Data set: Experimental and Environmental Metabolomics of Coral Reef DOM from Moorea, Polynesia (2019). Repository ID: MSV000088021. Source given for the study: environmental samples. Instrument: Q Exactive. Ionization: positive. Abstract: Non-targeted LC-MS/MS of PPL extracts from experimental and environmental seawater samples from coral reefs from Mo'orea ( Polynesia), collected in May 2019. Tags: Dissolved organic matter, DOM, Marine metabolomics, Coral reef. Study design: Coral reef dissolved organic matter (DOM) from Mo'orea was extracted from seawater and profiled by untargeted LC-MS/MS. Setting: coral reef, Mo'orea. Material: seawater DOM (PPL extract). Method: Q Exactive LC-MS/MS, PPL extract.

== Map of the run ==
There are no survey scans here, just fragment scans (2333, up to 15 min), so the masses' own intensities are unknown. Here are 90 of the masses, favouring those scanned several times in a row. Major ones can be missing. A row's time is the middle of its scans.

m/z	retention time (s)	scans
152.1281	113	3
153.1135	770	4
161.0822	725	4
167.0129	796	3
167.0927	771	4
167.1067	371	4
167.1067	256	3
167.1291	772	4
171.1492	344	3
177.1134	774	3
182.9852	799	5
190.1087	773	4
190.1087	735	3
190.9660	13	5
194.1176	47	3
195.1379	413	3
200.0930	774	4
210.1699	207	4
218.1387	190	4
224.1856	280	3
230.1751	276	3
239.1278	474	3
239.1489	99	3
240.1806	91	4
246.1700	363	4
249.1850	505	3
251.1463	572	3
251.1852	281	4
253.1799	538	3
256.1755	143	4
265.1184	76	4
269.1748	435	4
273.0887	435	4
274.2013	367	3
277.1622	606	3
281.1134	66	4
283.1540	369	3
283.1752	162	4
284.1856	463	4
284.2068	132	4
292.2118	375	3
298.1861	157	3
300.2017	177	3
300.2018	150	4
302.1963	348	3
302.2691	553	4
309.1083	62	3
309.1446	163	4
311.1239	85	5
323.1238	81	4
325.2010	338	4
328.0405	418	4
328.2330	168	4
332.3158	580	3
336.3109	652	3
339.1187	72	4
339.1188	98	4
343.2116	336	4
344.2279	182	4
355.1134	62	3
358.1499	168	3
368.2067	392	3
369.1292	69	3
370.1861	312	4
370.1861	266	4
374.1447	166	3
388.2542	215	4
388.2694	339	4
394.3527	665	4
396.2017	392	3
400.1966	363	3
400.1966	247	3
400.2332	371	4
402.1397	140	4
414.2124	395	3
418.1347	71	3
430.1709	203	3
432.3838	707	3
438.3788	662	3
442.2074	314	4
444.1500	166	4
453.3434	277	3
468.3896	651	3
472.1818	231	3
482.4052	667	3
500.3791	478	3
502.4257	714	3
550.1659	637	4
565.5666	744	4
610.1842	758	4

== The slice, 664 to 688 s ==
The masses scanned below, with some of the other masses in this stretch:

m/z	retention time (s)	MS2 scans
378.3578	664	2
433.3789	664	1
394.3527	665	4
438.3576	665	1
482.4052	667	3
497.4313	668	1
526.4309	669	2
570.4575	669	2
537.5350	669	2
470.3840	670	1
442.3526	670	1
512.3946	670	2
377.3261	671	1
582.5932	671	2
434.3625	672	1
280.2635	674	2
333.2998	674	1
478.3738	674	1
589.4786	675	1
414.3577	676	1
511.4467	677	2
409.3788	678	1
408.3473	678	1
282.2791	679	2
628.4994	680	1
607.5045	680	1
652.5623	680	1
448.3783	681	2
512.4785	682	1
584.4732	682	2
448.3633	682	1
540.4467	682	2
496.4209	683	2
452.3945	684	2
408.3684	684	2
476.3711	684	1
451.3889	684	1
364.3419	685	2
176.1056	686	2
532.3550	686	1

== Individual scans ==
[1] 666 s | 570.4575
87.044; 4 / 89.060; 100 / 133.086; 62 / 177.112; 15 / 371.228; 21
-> Likely formula C29H60O9 ([M+NH4]+, ion C29H64NO9+). Confidence 0.96. Likely class: Organooxygen compounds.
Chance of each structure for C29H60O9 [M+NH4]+:
- CCCCCCCCCCCC(C)OCCOCCOCCOCCOCCOCCOCCOCCO, p=26%
- CCCCCCCCCCCCCOCCOCCOCCOCCOCCOCCOCCOCCO, p=14%
- CCCCCCCCCCC(CC)OCCOCCOCCOCCOCCOCCOCCOCCO (in silico), p=4%
- CCCCCCC(CCCCCC)OCCOCCOCCOCCOCCOCCOCCOCCO (in silico), p=3%
- not listed, p=53%
Assigned peaks:
- 87.044 = C4H7O2+
- 89.060 = C4H9O2+
- 133.086 = C6H13O3+
- 177.112 = C8H17O4+
- 371.228 = C16H35O9+ (loss of C13H29N)

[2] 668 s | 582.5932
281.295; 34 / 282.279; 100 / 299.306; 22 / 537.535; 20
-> Likely formula C36H72N2O2 ([M+NH4]+, ion C36H76N3O2+). Confidence 0.76.
Chance of each structure for C36H72N2O2 [M+NH4]+:
- N-[2-(hexadecanoylamino)ethyl]octadecanamide, CCCCCCCCCCCCCCCCCC(=O)NCCNC(=O)CCCCCCCCCCCCCCC, p=62%
- not listed, p=38%
Assigned peaks:
- 281.295 = C18H37N2+
- 282.279 = C18H36NO+
- 299.306 = C18H39N2O+
- 537.535 = C34H69N2O2+ (loss of C2H7N)

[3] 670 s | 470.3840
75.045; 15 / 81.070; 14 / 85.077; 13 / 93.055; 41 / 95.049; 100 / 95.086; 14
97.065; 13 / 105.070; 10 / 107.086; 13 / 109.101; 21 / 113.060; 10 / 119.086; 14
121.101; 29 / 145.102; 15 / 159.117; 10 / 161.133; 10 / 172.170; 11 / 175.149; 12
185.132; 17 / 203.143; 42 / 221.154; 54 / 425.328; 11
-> The ion is C27H52NO5+. Confidence 0.91.
Assigned peaks:
- 75.045 = C3H7O2+
- 81.070 = C6H9+
- 93.055 = C3H9O3+
- 95.049 = C6H7O+
- 95.086 = C7H11+
- 97.065 = C6H9O+
- 105.070 = C8H9+
- 107.086 = C8H11+
- 109.101 = C8H13+
- 113.060 = C6H9O2+
- 119.086 = C9H11+
- 121.101 = C9H13+
- 145.102 = C11H13+
- 159.117 = C12H15+
- 161.133 = C12H17+
- 172.170 = C10H22NO+
- 175.149 = C13H19+
- 185.132 = C14H17+
- 203.143 = C14H19O+
- 221.154 = C14H21O2+

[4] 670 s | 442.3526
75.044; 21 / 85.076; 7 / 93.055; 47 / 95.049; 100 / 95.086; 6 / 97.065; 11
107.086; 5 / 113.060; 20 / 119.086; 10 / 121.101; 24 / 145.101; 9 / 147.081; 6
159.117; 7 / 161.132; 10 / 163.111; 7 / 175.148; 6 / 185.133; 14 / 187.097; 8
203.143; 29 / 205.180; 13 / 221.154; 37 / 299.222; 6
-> Likely formula C25H44O5 ([M+NH4]+, ion C25H48NO5+). Confidence 0.94.
Assigned peaks:
- 75.044 = C3H7O2+
- 93.055 = C3H9O3+
- 95.049 = C6H7O+
- 95.086 = C7H11+
- 97.065 = C6H9O+
- 107.086 = C8H11+
- 113.060 = C6H9O2+
- 119.086 = C9H11+
- 121.101 = C9H13+
- 145.101 = C11H13+
- 147.081 = C10H11O+
- 159.117 = C12H15+
- 161.132 = C12H17+
- 163.111 = C11H15O+
- 175.148 = C13H19+
- 185.133 = C14H17+
- 187.097 = C9H15O4+
- 203.143 = C14H19O+
- 205.180 = C11H25O3+
- 221.154 = C14H21O2+
- 299.222 = C17H31O4+ (loss of C8H17NO)

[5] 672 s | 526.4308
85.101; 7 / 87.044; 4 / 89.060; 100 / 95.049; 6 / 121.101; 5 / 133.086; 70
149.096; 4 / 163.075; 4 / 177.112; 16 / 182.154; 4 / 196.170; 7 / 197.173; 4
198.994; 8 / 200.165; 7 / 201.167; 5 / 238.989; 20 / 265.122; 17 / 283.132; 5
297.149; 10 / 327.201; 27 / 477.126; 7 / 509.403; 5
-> Likely formula C27H56O8 ([M+NH4]+, ion C27H60NO8+). Confidence 0.91. Likely class: Organooxygen compounds.
Chance of each structure for C27H56O8 [M+NH4]+:
- CCCCCCCCCCCCCOCCOCCOCCOCCOCCOCCOCCO, p=19%
- CCCCCCCCCCCC(C)OCCOCCOCCOCCOCCOCCOCCO (in silico), p=10%
- not listed, p=71%
Assigned peaks:
- 85.101 = C6H13+
- 87.044 = C4H7O2+
- 95.049 = C6H7O+
- 121.101 = C9H13+
- 149.096 = C10H13O+
- 196.170 = C12H22NO+
- 200.165 = C11H22NO2+
- 327.201 = C14H31O8+ (loss of C13H29N)

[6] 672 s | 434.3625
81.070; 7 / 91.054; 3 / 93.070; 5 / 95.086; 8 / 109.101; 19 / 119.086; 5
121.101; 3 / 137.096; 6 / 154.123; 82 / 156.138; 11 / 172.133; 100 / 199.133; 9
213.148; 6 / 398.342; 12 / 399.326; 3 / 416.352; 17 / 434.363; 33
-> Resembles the [M+H]+ spectrum of FA 18:2 amide of gamma-aminobutyric acid (m/z 366.3003); the precursor differs by +C5H8. That gives C27H47NO3 ([M+H]+). The scaffold is a hypothesis.
Assigned peaks:
- 81.070 = C6H9+
- 91.054 = C7H7+
- 93.070 = C7H9+
- 95.086 = C7H11+
- 109.101 = C8H13+
- 119.086 = C9H11+
- 121.101 = C9H13+
- 154.123 = C9H16NO+
- 172.133 = C9H18NO2+
- 434.363 = precursor

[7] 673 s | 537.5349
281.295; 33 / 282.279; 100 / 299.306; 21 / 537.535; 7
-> [M+H]+ of C34H68N2O2; probably N-[2-(hexadecanoylamino)ethyl]hexadecanamide, CCCCCCCCCCCCCCCC(=O)NCCNC(=O)CCCCCCCCCCCCCCC or a near isomer. Confidence 0.73. Likely class: Fatty Acyls.
Assigned peaks:
- 281.295 = C18H37N2+
- 282.279 = C18H36NO+
- 299.306 = C18H39N2O+
- 537.535 = precursor

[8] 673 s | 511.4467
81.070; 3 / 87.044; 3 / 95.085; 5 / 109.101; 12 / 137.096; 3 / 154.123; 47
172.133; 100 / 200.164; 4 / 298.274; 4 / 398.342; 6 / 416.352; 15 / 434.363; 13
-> The ion is C30H59N2O4+. Confidence 0.91.
Assigned peaks:
- 95.085 = C7H11+
- 109.101 = C8H13+
- 154.123 = C9H16NO+
- 172.133 = C9H18NO2+
- 200.164 = C11H22NO2+
- 398.342 = C27H44NO+
- 416.352 = C27H46NO2+
- 434.363 = C27H48NO3+

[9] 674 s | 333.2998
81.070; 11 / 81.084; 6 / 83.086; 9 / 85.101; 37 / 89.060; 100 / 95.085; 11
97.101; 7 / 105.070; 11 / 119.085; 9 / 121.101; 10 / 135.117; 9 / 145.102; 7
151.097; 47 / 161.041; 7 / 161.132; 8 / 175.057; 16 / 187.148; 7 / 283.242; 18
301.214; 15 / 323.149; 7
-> [M+H]+ of C19H40O4; a weak lead is 2-[2-(2-tridecoxyethoxy)ethoxy]ethanol, CCCCCCCCCCCCCOCCOCCOCCO or something close to it. Confidence 0.51. Likely class: Organooxygen compounds.
Chance of each structure for C19H40O4 [M+H]+:
- 2-[2-(2-tridecoxyethoxy)ethoxy]ethanol, CCCCCCCCCCCCCOCCOCCOCCO, p=18%
- not listed, p=82%
Assigned peaks:
- 81.070 = C6H9+
- 83.086 = C6H11+
- 85.101 = C6H13+
- 95.085 = C7H11+
- 97.101 = C7H13+
- 105.070 = C8H9+
- 119.085 = C9H11+
- 121.101 = C9H13+
- 135.117 = C10H15+
- 151.097 = C6H15O4+ (loss of C13H26)
- 161.132 = C12H17+

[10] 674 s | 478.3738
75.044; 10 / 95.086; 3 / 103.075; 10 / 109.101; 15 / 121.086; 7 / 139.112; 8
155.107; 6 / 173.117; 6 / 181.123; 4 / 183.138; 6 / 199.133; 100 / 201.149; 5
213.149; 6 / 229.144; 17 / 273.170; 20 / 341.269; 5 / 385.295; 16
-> Likely formula C25H48O7 ([M+NH4]+, ion C25H52NO7+). Confidence 0.93.
Assigned peaks:
- 75.044 = C3H7O2+
- 103.075 = C5H11O2+
- 109.101 = C8H13+
- 121.086 = C5H13O3+
- 139.112 = C9H15O+
- 155.107 = C9H15O2+
- 173.117 = C9H17O3+
- 183.138 = C11H19O2+
- 199.133 = C11H19O3+
- 201.149 = C11H21O3+
- 213.149 = C12H21O3+
- 229.144 = C12H21O4+
- 385.295 = C22H41O5+

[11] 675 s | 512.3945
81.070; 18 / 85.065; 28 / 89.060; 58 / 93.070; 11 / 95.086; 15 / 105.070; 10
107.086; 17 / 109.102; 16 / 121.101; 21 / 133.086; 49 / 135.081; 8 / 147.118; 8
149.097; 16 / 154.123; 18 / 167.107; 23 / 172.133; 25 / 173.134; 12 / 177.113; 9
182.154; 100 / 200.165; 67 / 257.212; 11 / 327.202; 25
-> Best ion formula, uncertain: C29H54NO6+. This scan alone may not settle the call. Confidence 0.69.
Assigned peaks:
- 81.070 = C6H9+
- 85.065 = C5H9O+
- 93.070 = C7H9+
- 95.086 = C7H11+
- 105.070 = C8H9+
- 107.086 = C8H11+
- 109.102 = C8H13+
- 121.101 = C9H13+
- 135.081 = C9H11O+
- 149.097 = C10H13O+
- 154.123 = C9H16NO+
- 167.107 = C10H15O2+
- 172.133 = C9H18NO2+
- 182.154 = C11H20NO+
- 200.165 = C11H22NO2+
- 257.212 = C15H29O3+

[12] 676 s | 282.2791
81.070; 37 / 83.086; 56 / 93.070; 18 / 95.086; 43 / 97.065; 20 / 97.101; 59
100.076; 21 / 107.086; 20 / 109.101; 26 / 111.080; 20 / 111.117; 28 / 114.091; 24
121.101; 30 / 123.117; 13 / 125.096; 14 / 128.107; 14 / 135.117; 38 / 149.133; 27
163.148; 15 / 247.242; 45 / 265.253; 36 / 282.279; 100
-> The ion is C18H36NO+. Confidence 1.00. Likely class: Fatty Acyls. Possibly formed in the source.
Assigned peaks:
- 81.070 = C6H9+
- 83.086 = C6H11+ (loss of C12H25NO)
- 93.070 = C7H9+
- 95.086 = C7H11+ (loss of C11H25NO)
- 97.065 = C6H9O+ (loss of C12H27N)
- 97.101 = C7H13+ (loss of C11H23NO)
- 100.076 = C5H10NO+ (loss of C13H26)
- 107.086 = C8H11+
- 109.101 = C8H13+ (loss of C10H23NO)
- 111.080 = C7H11O+ (loss of C11H25N)
- 111.117 = C8H15+ (loss of C10H21NO)
- 114.091 = C6H12NO+ (loss of C12H24)
- 121.101 = C9H13+
- 123.117 = C9H15+ (loss of C9H21NO)
- 125.096 = C8H13O+ (loss of C10H23N)
- 128.107 = C7H14NO+ (loss of C11H22)
- 135.117 = C10H15+
- 149.133 = C11H17+
- 247.242 = C18H31+ (loss of H2O + NH3)
- 265.253 = C18H33O+ (loss of NH3)
- 282.279 = precursor

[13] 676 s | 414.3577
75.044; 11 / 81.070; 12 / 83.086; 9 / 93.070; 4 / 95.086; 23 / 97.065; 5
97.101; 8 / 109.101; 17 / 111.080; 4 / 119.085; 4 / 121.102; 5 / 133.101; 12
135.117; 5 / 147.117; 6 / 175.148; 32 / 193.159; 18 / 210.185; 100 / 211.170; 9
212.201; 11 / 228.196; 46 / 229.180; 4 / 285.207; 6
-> Best ion formula, uncertain: C24H48NO4+. Confidence 0.85.
Assigned peaks:
- 75.044 = C3H7O2+
- 81.070 = C6H9+
- 83.086 = C6H11+
- 93.070 = C7H9+
- 95.086 = C7H11+
- 97.065 = C6H9O+
- 97.101 = C7H13+
- 109.101 = C8H13+
- 111.080 = C7H11O+
- 119.085 = C9H11+
- 121.102 = C9H13+
- 133.101 = C10H13+
- 135.117 = C10H15+
- 147.117 = C11H15+
- 175.148 = C13H19+
- 193.159 = C13H21O+
- 210.185 = C13H24NO+
- 211.170 = C13H23O2+
- 212.201 = C13H26NO+
- 228.196 = C13H26NO2+ (loss of C11H22O2)
- 229.180 = C13H25O3+ (loss of C11H23NO)
- 285.207 = C16H29O4+ (loss of C8H19N)

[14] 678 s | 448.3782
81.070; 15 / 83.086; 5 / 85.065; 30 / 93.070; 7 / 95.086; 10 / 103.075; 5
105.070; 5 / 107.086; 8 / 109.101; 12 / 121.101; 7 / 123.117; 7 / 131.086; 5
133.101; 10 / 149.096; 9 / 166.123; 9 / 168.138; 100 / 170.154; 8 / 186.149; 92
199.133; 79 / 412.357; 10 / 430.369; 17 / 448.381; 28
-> Best ion formula, uncertain: C28H50NO3+. Confidence 0.75.
Assigned peaks:
- 81.070 = C6H9+
- 83.086 = C6H11+
- 85.065 = C5H9O+
- 93.070 = C7H9+
- 95.086 = C7H11+
- 103.075 = C5H11O2+
- 105.070 = C8H9+
- 107.086 = C8H11+
- 109.101 = C8H13+
- 121.101 = C9H13+
- 123.117 = C9H15+
- 131.086 = C10H11+
- 133.101 = C10H13+
- 149.096 = C10H13O+
- 166.123 = C10H16NO+
- 168.138 = C10H18NO+
- 170.154 = C10H20NO+
- 186.149 = C10H20NO2+
- 199.133 = C11H19O3+
- 412.357 = C28H46NO+ (loss of 2 H2O)
- 430.369 = C28H48NO2+ (loss of H2O)
- 448.381 = precursor

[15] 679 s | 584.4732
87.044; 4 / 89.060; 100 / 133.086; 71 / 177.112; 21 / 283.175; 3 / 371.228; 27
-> [M+NH4]+ of C30H62O9; a weak lead is CCCCCCCCCCCCCCOCCOCCOCCOCCOCCOCCOCCOCCO or something close to it. Confidence 0.60.
Assigned peaks:
- 89.060 = C4H9O2+
- 133.086 = C6H13O3+
- 177.112 = C8H17O4+
- 371.228 = C16H35O9+

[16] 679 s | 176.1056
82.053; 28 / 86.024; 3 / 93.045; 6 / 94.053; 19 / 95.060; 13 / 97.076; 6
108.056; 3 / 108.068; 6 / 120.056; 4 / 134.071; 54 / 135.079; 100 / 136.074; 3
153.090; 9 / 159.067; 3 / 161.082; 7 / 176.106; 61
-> Fragments with one fitting formula: 161.082 C8H9N4+, 134.071 C7H8N3+.

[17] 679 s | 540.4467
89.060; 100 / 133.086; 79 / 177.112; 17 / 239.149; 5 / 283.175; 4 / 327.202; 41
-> [M+NH4]+ of C28H58O8; a weak lead is CCCCCCCCCCCCCCOCCOCCOCCOCCOCCOCCOCCO or something close to it. Confidence 0.61. Likely class: Organooxygen compounds.
Assigned peaks:
- 239.149 = C10H23O6+
- 283.175 = C12H27O7+
- 327.202 = C14H31O8+

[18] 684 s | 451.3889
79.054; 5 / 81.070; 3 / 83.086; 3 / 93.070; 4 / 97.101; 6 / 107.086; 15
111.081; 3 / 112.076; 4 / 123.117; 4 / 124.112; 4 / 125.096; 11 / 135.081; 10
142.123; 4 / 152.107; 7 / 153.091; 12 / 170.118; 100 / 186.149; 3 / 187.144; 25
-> Best ion formula, uncertain: C27H51N2O3+. Confidence 0.51.
Assigned peaks:
- 79.054 = C6H7+
- 93.070 = C7H9+
- 97.101 = C7H13+
- 107.086 = C8H11+
- 112.076 = C6H10NO+
- 123.117 = C9H15+
- 125.096 = C8H13O+
- 135.081 = C9H11O+
- 152.107 = C9H14NO+
- 153.091 = C9H13O2+
- 170.118 = C9H16NO2+
- 187.144 = C9H19N2O2+

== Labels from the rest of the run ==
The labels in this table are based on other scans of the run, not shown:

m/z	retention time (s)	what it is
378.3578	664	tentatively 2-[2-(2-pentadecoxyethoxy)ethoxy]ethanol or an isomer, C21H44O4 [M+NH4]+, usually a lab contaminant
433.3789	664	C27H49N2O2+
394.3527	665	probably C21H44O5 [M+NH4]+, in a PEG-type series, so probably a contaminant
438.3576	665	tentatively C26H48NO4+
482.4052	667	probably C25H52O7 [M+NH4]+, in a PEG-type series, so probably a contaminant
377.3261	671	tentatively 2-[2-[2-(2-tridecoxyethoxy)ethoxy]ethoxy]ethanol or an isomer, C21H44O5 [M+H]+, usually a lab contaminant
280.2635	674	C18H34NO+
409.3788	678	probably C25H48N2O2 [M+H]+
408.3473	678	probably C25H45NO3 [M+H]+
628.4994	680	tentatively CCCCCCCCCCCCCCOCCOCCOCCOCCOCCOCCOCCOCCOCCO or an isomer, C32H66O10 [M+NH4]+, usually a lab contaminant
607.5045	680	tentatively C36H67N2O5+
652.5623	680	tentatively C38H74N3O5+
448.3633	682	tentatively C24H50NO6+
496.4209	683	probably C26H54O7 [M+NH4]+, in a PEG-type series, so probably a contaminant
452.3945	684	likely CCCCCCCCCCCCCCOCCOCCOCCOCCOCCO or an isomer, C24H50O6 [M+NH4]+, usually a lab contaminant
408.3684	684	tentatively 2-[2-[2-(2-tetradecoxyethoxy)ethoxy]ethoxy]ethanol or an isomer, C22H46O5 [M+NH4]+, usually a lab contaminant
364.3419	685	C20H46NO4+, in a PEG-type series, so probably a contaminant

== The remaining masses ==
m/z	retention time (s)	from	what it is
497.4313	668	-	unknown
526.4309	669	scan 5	probably C27H56O8 [M+NH4]+, in a PEG-type series, so probably a contaminant
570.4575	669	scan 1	probably C29H60O9 [M+NH4]+, in a PEG-type series, so probably a contaminant
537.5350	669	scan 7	likely N-[2-(hexadecanoylamino)ethyl]hexadecanamide or an isomer, C34H68N2O2 [M+H]+, usually a lab contaminant
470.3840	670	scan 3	C27H52NO5+
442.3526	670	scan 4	probably C25H44O5 [M+NH4]+
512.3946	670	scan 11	tentatively C29H54NO6+
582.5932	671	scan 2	probably C36H72N2O2 [M+NH4]+
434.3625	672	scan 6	probably C27H47NO3 [M+H]+
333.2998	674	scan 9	tentatively 2-[2-(2-tridecoxyethoxy)ethoxy]ethanol or an isomer, C19H40O4 [M+H]+, usually a lab contaminant
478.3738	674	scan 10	probably C25H48O7 [M+NH4]+
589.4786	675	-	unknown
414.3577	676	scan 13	tentatively C24H48NO4+
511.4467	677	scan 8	C30H59N2O4+
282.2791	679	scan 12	C18H36NO+
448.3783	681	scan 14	tentatively C28H50NO3+
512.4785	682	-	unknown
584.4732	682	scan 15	tentatively CCCCCCCCCCCCCCOCCOCCOCCOCCOCCOCCOCCOCCO or an isomer, C30H62O9 [M+NH4]+, usually a lab contaminant
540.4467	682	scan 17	tentatively CCCCCCCCCCCCCCOCCOCCOCCOCCOCCOCCOCCO or an isomer, C28H58O8 [M+NH4]+, usually a lab contaminant
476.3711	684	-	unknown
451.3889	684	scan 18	tentatively C27H51N2O3+
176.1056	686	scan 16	unknown
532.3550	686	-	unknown